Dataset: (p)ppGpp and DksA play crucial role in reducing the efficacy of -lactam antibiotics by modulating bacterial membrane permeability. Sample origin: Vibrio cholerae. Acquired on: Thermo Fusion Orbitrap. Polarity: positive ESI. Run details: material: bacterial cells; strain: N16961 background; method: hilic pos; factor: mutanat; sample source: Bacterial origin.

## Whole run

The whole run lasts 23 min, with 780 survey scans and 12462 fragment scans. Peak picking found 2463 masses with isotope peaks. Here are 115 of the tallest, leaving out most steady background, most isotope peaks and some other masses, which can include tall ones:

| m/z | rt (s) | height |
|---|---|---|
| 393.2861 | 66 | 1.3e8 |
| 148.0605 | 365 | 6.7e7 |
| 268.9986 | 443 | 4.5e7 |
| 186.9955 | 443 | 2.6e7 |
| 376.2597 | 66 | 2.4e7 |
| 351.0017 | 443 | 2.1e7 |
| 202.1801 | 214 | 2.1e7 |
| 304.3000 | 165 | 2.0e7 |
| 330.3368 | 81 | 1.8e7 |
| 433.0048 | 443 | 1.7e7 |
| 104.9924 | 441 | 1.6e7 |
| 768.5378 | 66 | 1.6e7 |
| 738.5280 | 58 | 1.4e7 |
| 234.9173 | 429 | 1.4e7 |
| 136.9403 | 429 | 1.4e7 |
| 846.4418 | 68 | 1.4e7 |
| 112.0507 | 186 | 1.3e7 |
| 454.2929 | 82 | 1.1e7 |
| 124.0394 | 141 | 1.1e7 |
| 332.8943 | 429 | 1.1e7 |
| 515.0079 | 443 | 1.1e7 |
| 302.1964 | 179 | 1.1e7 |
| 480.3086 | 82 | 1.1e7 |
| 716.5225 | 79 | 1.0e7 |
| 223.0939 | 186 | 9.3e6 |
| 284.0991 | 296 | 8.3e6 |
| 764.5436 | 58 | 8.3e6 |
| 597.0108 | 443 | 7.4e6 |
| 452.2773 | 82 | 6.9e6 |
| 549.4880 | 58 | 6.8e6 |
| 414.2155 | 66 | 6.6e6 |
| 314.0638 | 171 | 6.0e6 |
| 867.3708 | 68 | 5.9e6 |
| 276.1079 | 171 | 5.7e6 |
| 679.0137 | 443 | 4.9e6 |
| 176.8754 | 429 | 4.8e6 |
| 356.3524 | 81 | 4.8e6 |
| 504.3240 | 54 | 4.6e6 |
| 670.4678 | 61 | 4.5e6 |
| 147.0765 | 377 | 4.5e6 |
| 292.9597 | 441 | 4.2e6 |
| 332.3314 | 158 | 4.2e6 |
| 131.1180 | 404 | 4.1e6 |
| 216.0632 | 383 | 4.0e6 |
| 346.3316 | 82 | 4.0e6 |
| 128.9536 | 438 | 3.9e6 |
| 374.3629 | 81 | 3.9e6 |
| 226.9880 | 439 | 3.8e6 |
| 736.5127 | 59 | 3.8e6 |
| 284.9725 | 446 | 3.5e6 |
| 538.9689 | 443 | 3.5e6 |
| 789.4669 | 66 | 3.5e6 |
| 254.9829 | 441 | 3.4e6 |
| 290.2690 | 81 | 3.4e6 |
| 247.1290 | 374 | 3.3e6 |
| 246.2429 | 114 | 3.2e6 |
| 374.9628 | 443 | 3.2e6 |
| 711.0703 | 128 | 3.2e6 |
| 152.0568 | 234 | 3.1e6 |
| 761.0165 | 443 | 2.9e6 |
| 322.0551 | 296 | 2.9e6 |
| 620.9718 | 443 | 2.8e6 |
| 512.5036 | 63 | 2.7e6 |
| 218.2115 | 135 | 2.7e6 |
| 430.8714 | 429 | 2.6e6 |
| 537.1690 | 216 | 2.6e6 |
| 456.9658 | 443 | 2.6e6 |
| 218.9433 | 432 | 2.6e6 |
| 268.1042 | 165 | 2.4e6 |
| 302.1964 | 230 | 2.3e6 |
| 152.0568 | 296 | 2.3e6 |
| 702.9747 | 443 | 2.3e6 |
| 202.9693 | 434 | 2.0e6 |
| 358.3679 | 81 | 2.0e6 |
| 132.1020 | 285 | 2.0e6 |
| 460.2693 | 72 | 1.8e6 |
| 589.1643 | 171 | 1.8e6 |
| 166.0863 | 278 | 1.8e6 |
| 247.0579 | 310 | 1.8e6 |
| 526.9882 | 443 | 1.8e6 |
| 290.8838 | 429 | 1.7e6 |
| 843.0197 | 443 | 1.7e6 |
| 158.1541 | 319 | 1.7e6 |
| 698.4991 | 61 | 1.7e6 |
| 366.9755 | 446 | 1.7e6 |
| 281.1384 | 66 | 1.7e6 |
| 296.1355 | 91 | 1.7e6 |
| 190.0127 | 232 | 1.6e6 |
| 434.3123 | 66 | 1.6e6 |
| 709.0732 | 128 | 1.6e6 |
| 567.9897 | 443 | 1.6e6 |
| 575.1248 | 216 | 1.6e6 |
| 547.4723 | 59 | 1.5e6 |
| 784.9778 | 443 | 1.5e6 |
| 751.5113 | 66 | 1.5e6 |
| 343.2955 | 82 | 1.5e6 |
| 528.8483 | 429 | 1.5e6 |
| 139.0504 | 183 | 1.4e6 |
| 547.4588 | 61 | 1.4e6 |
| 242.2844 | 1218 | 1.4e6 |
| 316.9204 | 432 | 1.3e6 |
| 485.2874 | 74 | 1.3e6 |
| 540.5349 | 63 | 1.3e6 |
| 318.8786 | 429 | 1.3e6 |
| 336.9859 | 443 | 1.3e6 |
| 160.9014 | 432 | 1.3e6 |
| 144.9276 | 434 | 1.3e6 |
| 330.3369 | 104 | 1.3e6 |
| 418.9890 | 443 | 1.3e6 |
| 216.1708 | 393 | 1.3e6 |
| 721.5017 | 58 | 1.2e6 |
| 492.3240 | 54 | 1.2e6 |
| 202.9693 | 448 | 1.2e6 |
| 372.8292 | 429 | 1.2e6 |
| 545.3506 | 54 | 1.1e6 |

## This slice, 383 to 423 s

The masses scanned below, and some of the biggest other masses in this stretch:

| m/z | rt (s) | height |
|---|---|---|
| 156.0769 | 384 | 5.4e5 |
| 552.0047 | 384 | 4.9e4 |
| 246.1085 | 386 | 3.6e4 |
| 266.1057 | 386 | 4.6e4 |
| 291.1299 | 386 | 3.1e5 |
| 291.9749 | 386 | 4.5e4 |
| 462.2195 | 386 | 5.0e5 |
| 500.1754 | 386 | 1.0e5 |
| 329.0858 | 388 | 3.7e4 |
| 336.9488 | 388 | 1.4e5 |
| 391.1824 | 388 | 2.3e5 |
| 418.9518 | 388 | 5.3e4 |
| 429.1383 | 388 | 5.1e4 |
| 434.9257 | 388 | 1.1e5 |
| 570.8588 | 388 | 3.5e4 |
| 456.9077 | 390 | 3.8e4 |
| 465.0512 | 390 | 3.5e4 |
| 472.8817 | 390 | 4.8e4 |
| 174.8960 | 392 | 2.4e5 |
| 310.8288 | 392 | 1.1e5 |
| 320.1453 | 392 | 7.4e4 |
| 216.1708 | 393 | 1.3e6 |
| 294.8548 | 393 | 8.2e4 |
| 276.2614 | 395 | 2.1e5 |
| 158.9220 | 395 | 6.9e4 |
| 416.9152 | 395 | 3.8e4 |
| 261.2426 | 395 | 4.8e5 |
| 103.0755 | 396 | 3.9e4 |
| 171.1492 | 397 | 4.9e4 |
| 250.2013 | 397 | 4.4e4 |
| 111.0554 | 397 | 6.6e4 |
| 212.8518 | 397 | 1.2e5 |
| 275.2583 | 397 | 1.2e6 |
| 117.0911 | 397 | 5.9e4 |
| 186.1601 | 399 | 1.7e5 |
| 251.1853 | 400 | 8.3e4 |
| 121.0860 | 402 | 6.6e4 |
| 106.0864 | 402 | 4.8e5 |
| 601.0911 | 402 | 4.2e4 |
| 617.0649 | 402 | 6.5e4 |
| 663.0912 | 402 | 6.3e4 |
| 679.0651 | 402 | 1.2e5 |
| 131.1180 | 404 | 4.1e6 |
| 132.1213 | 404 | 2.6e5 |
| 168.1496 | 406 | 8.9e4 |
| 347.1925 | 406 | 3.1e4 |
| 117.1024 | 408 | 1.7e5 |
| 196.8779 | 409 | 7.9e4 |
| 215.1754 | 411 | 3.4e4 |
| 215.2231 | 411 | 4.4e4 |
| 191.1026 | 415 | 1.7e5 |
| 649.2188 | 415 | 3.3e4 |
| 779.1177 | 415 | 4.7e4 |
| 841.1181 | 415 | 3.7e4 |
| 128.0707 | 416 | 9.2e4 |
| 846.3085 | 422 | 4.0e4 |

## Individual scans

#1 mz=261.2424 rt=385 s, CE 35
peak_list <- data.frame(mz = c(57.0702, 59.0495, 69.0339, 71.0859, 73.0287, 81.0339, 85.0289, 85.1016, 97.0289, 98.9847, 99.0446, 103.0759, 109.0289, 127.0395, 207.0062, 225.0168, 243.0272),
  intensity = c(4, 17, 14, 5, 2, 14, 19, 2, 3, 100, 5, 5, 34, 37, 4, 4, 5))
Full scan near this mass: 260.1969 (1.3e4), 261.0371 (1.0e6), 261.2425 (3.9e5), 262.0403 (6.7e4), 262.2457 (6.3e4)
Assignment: The ion is C15H33O3+. This scan alone may not settle the call. The spectrum may be mixed.

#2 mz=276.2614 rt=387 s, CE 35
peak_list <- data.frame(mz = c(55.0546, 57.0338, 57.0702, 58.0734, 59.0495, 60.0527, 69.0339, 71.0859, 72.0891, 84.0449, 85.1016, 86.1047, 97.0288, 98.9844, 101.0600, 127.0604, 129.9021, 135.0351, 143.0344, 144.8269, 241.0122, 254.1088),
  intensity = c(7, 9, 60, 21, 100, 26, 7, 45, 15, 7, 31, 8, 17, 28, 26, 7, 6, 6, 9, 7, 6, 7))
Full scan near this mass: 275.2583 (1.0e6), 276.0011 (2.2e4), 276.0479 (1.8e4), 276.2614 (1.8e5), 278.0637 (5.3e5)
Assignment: Ion C16H35O3+, likely [M+H]+ of C16H34O3; structure open. What was isolated is the M+1 isotope of that ion. Estimated probability 0.90.

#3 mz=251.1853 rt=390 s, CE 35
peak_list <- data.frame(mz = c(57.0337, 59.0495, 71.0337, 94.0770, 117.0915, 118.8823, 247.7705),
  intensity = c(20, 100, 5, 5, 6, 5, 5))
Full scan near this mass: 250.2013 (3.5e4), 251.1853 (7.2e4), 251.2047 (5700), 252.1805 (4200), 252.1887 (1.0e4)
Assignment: Tentatively Tetrapropylene glycol, CC(O)COC(C)COC(C)COC(C)CO or a related isomer (C12H26O5, [M+H]+). Estimated probability 0.51. Likely class: Organooxygen compounds.
Possible structures for C12H26O5 [M+H]+ (probability): Tetrapropylene glycol, CC(O)COC(C)COC(C)COC(C)CO: 0.38 | CC(O)COCC(C)OC(C)COCC(C)O: 0.07 | 1-[2-[2-(2-hydroxypropoxy)propoxy]propoxy]propan-2-ol, CC(O)COCC(C)OCC(C)OCC(C)O: 0.06 | 3-[3-[3-(3-hydroxypropoxy)propoxy]propoxy]propan-1-ol, OCCCOCCCOCCCOCCCO: 0.04 | none of these: 0.45
Assigned peaks: 117.0915: C6H13O2+ | 59.0495: C3H7O+ | 57.0337: C3H5O+

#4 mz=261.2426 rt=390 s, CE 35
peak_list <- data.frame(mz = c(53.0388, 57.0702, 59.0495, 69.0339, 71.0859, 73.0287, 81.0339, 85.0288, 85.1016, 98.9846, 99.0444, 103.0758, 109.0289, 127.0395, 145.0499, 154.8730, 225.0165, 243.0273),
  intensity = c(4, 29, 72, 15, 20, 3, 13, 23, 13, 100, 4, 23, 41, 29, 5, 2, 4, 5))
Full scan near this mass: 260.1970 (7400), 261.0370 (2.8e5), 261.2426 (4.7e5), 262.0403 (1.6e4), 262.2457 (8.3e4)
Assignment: The ion is C15H33O3+.

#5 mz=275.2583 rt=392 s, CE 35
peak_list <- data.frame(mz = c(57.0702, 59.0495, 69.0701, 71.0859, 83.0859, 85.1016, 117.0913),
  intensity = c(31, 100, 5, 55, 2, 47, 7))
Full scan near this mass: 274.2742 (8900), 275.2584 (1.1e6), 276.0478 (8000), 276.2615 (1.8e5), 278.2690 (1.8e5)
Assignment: Ion C16H35O3+, likely [M+H]+ of C16H34O3; structure open. Estimated probability 0.99.
Possible structures for C16H34O3 [M+H]+ (probability): 1-(1-decoxypropan-2-yloxy)propan-2-ol, CCCCCCCCCCOCC(C)OCC(C)O: 0.11 | CC(C)CCCC(C)CCOCC(C)OCC(C)O (in silico): 0.08 | none of these: 0.81
Assigned peaks: 117.0913: C6H13O2+ | 85.1016: C6H13+ | 71.0859: C5H11+ | 69.0701: C5H9+ | 59.0495: C3H7O+ | 57.0702: C4H9+

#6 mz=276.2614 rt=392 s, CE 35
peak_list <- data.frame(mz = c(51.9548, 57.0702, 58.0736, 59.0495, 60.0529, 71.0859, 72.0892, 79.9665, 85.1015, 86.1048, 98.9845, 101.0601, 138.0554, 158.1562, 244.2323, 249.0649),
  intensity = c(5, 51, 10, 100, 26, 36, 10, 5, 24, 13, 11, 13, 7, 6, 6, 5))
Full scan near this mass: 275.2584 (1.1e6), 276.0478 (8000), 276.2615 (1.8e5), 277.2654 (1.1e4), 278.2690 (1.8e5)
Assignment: Ion C16H35O3+, likely [M+H]+ of C16H34O3; structure open. What was isolated is the M+1 isotope of that ion. Estimated probability 0.92.

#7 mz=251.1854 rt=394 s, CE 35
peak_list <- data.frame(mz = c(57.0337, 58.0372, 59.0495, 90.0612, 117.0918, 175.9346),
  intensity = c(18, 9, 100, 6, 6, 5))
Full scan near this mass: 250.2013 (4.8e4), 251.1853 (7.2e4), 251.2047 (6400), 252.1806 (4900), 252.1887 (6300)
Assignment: Tentatively Tetrapropylene glycol, CC(O)COC(C)COC(C)COC(C)CO or a related isomer (C12H26O5, [M+H]+). Estimated probability 0.51. Likely class: Organooxygen compounds.
Possible structures for C12H26O5 [M+H]+ (probability): Tetrapropylene glycol, CC(O)COC(C)COC(C)COC(C)CO: 0.38 | CC(O)COCC(C)OC(C)COCC(C)O: 0.07 | 1-[2-[2-(2-hydroxypropoxy)propoxy]propoxy]propan-2-ol, CC(O)COCC(C)OCC(C)OCC(C)O: 0.06 | 3-[3-[3-(3-hydroxypropoxy)propoxy]propoxy]propan-1-ol, OCCCOCCCOCCCOCCCO: 0.04 | none of these: 0.45
Assigned peaks: 117.0918: C6H13O2+ | 59.0495: C3H7O+ | 57.0337: C3H5O+

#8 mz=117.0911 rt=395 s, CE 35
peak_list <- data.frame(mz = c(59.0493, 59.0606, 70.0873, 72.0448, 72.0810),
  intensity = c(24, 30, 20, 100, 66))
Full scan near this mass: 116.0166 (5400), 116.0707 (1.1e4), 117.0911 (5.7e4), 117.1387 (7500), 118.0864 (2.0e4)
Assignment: Tentative composition C6H13O2+. May be an in-source fragment. Some main peaks are unassigned, so the spectrum may be mixed.

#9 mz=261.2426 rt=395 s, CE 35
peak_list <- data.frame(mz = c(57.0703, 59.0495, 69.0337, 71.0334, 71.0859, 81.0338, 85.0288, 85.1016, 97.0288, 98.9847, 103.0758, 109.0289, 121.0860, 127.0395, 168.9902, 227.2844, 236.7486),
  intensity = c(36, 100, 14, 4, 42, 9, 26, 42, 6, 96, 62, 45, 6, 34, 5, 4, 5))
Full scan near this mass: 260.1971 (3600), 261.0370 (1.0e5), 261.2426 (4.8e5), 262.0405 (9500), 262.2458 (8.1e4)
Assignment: Tentatively 1-[2-(2-methoxyethoxy)ethoxy]decane, CCCCCCCCCCOCCOCCOC or a related isomer (C15H32O3, [M+H]+). Estimated probability 0.62. Likely class: Organooxygen compounds.
Assigned peaks: 121.0860: C5H13O3+ | 103.0758: C5H11O2+ | 85.1016: C6H13+ | 71.0859: C5H11+ | 69.0337: C4H5O+ | 59.0495: C3H7O+ | 57.0703: C4H9+

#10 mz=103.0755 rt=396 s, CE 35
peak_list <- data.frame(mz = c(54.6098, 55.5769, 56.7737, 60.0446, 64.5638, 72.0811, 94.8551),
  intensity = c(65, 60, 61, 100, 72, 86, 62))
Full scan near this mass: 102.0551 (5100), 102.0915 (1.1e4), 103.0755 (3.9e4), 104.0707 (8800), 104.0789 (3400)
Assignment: Tentative composition C5H11O2+. May be an in-source fragment. Some main peaks are unassigned, so the spectrum may be mixed.

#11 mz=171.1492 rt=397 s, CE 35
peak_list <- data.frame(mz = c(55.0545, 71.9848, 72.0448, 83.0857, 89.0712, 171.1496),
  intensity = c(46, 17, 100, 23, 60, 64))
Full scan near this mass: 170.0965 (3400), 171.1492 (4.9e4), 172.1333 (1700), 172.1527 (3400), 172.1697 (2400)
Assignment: Ion C9H19N2O+, likely [M+H]+ of C9H18N2O; structure open. Estimated probability 0.98.
Possible structures for C9H18N2O [M+H]+ (probability): 3-Cyclohexyl-1,1-dimethylurea, CN(C)C(=O)NC1CCCCC1: 0.26 | none of these: 0.74
Assigned peaks: 171.1496: C9H19N2O+ precursor | 89.0712: C3H9N2O+ (C6H10 lost) | 83.0857: C6H11+ (C3H8N2O lost) | 72.0448: C3H6NO+ (C6H13N lost) | 55.0545: C4H7+

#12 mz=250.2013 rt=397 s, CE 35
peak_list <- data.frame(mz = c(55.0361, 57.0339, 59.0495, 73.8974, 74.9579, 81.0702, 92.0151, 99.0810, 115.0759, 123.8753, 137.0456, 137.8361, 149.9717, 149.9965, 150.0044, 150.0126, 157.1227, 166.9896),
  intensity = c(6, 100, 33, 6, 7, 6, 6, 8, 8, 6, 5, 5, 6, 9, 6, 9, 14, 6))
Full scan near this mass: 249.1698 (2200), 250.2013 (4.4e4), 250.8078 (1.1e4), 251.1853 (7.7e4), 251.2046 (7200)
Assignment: Ion C12H28NO4+, likely [M+NH4]+ of C12H24O4; structure open. This scan alone may not settle the call. Estimated probability 0.76.
Possible structures for C12H24O4 [M+NH4]+ (probability): C=CCOCC(C)OCC(C)OCC(C)O: 0.31 | 2-[2-(2-prop-2-enoxypropoxy)propoxy]propan-1-ol, C=CCOC(C)COC(C)COC(C)CO: 0.07 | none of these: 0.62
Assigned peaks: 157.1227: C9H17O2+ | 115.0759: C6H11O2+ | 99.0810: C6H11O+ | 81.0702: C6H9+ | 59.0495: C3H7O+ | 57.0339: C3H5O+

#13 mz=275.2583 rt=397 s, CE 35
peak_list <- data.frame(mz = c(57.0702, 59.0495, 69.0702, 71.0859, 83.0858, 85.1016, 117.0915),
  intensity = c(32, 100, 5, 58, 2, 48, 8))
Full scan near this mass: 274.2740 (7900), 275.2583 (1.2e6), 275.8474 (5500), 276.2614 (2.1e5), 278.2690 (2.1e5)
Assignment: Ion C16H35O3+, likely [M+H]+ of C16H34O3; structure open. Estimated probability 0.99.
Possible structures for C16H34O3 [M+H]+ (probability): 1-(1-decoxypropan-2-yloxy)propan-2-ol, CCCCCCCCCCOCC(C)OCC(C)O: 0.11 | CC(C)CCCC(C)CCOCC(C)OCC(C)O (in silico): 0.08 | none of these: 0.81
Assigned peaks: 117.0915: C6H13O2+ | 85.1016: C6H13+ | 71.0859: C5H11+ | 69.0702: C5H9+ | 59.0495: C3H7O+ | 57.0702: C4H9+

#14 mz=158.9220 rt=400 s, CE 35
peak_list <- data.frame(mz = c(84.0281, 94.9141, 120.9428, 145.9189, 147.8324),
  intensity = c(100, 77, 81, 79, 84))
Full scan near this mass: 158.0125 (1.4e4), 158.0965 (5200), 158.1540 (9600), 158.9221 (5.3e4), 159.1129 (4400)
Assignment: Likely inorganic or metal-containing ion. Estimated probability 0.65.

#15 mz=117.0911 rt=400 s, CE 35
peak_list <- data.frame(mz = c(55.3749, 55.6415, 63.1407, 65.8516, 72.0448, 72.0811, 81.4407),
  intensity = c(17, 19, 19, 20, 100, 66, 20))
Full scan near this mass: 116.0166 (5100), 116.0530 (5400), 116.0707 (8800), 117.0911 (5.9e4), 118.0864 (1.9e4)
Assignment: Tentative composition C6H13O2+. May be an in-source fragment. Some main peaks are unassigned, so the spectrum may be mixed.

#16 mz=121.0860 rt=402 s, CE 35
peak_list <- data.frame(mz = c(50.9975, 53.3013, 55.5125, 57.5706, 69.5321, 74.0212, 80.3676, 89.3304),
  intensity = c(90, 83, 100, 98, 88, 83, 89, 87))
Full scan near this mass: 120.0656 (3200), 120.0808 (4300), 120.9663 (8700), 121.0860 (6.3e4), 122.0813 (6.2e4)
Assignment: Tentative composition C5H13O3+. This scan alone may not settle the call. Some main peaks are unassigned, so the spectrum may be mixed.

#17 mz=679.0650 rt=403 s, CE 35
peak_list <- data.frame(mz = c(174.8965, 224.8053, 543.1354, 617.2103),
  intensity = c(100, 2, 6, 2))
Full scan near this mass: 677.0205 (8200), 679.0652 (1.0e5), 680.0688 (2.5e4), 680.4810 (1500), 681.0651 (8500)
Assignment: Likely inorganic or metal-containing ion. Estimated probability 0.65.

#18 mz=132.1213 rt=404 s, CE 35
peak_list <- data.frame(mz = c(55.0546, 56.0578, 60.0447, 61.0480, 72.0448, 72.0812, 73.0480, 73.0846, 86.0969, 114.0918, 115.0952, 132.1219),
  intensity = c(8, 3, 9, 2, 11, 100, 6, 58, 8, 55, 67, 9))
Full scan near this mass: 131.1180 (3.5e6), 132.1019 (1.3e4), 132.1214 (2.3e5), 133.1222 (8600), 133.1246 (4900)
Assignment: N-acetylputrescine, CC(=O)NCCCCN; C6H14N2O, [M+H]+. No standard was run. Estimated probability 0.93. Likely class: Carboximidic acids and derivatives. What was isolated is the M+1 isotope of that ion.

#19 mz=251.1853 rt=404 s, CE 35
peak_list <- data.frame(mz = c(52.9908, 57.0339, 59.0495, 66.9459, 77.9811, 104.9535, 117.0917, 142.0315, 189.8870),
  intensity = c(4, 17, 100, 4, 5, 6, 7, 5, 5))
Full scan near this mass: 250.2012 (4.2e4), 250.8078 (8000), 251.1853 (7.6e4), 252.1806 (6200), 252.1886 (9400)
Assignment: Tentatively Tetrapropylene glycol, CC(O)COC(C)COC(C)COC(C)CO or a related isomer (C12H26O5, [M+H]+). Estimated probability 0.51. Likely class: Organooxygen compounds.
Possible structures for C12H26O5 [M+H]+ (probability): Tetrapropylene glycol, CC(O)COC(C)COC(C)COC(C)CO: 0.38 | CC(O)COCC(C)OC(C)COCC(C)O: 0.07 | 1-[2-[2-(2-hydroxypropoxy)propoxy]propoxy]propan-2-ol, CC(O)COCC(C)OCC(C)OCC(C)O: 0.06 | 3-[3-[3-(3-hydroxypropoxy)propoxy]propoxy]propan-1-ol, OCCCOCCCOCCCOCCCO: 0.04 | none of these: 0.45
Assigned peaks: 117.0917: C6H13O2+ | 59.0495: C3H7O+ | 57.0339: C3H5O+

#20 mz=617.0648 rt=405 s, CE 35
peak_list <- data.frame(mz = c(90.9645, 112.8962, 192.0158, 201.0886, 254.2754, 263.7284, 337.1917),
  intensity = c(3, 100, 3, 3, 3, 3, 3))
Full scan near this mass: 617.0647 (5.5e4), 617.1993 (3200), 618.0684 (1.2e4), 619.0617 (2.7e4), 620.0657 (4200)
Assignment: Likely inorganic or metal-containing ion. Estimated probability 0.65.

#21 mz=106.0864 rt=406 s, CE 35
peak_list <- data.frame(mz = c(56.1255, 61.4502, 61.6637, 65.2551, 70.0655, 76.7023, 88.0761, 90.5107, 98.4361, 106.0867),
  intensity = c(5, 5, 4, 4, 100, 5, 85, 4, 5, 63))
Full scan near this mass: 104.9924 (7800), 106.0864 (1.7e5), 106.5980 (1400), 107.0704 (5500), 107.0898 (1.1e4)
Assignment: [M+H]+ of C4H11NO2, probably Diethanolamine, OCCNCCO. Estimated probability 0.87. Likely class: Organonitrogen compounds.
Possible structures for C4H11NO2 [M+H]+ (probability): Diethanolamine, OCCNCCO: 0.87 | none of these: 0.13
Assigned peaks: 106.0867: C4H12NO2+ precursor | 88.0761: C4H10NO+ (H2O lost) | 70.0655: C4H8N+ (2 H2O lost)

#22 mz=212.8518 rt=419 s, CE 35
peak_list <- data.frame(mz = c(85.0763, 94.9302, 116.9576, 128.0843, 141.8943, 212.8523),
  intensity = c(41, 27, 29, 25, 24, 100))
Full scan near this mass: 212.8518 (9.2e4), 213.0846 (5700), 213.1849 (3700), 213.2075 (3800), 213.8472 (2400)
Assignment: Likely inorganic or metal-containing ion. This scan alone may not settle the call. Estimated probability 0.78.

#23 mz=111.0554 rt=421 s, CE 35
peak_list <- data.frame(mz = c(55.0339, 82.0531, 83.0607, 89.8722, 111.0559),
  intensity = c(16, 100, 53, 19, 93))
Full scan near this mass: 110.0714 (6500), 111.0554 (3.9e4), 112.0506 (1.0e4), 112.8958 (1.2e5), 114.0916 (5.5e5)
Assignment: Ion C5H7N2O+, likely [M+H]+ of C5H6N2O; structure open. Estimated probability 0.83.
Possible structures for C5H6N2O [M+H]+ (probability): Imidazole-4-acetaldehyde, O=CCc1c[nH]cn1: 0.48 | 1H-pyridazine-2-carbaldehyde, O=CN1C=CC=CN1: 0.03 | none of these: 0.49
Assigned peaks: 111.0559: C5H7N2O+ precursor | 83.0607: C4H7N2+ (CO lost)

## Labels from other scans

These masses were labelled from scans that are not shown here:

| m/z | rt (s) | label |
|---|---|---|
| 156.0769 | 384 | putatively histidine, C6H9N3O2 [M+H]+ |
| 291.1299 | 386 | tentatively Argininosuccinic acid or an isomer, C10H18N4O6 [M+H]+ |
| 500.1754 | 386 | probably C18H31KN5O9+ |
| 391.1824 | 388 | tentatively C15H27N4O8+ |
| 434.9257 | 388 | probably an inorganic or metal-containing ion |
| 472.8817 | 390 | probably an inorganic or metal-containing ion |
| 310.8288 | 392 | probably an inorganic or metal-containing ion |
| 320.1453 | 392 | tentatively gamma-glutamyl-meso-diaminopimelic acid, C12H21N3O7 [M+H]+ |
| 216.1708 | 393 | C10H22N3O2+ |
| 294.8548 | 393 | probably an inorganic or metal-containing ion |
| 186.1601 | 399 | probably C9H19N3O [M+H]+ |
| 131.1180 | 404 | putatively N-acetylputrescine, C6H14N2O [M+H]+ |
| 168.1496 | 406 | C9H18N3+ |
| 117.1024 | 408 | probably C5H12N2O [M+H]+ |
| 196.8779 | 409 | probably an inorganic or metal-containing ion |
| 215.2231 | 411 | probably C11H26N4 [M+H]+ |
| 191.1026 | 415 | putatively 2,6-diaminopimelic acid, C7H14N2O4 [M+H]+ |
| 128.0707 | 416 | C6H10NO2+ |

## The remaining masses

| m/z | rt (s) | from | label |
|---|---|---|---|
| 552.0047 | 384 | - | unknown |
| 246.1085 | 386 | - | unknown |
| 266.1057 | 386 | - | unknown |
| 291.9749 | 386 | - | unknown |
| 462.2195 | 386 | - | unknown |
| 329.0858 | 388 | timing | probably [M+K]+ of the molecule that gives 291.1299 (tentatively Argininosuccinic acid or an isomer) |
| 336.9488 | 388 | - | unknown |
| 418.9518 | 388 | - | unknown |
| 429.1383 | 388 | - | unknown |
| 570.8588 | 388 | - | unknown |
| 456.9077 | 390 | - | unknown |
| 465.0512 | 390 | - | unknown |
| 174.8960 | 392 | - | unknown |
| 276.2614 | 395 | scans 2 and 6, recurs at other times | perhaps an isotope peak of C16H35O3+ (perhaps background, or a peak's tail) |
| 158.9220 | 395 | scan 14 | probably an inorganic or metal-containing ion |
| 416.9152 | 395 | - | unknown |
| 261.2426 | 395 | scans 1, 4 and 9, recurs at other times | tentatively 1-[2-(2-methoxyethoxy)ethoxy]decane or an isomer, C15H32O3 [M+H]+, usually a lab contaminant (perhaps background, or a peak's tail) |
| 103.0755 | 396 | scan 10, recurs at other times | tentatively C5H11O2+ (the spectrum may be mixed) (perhaps background, or a peak's tail) |
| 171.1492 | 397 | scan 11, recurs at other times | probably C9H18N2O [M+H]+ (perhaps background, or a peak's tail) |
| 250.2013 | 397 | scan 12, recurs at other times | probably C12H24O4 [M+NH4]+ (perhaps background, or a peak's tail) |
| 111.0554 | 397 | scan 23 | probably C5H6N2O [M+H]+ |
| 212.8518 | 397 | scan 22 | probably an inorganic or metal-containing ion |
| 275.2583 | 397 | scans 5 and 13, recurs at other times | probably C16H34O3 [M+H]+ (perhaps background, or a peak's tail) |
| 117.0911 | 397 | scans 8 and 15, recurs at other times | tentatively C6H13O2+ (the spectrum may be mixed) (perhaps background, or a peak's tail) |
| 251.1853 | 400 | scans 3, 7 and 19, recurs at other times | tentatively Tetrapropylene glycol or an isomer, C12H26O5 [M+H]+, usually a lab contaminant (perhaps background, or a peak's tail) |
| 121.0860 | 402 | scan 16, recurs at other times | tentatively C5H13O3+ (the spectrum may be mixed) (perhaps background, or a peak's tail) |
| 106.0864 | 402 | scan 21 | likely Diethanolamine, C4H11NO2 [M+H]+, usually a lab contaminant |
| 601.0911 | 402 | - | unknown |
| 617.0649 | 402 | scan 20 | probably an inorganic or metal-containing ion |
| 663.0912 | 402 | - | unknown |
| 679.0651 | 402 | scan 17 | probably an inorganic or metal-containing ion |
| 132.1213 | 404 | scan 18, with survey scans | probably an isotope peak of 131.1180 |
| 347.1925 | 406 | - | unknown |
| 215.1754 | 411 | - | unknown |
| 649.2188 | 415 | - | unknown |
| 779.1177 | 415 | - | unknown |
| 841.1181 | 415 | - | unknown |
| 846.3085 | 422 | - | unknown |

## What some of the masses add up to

- At 386 s, 2 masses probably come from one molecule, tentatively Argininosuccinic acid or an isomer (C10H18N4O6): 291.1299 [M+H]+ and 329.0858 [M+K]+.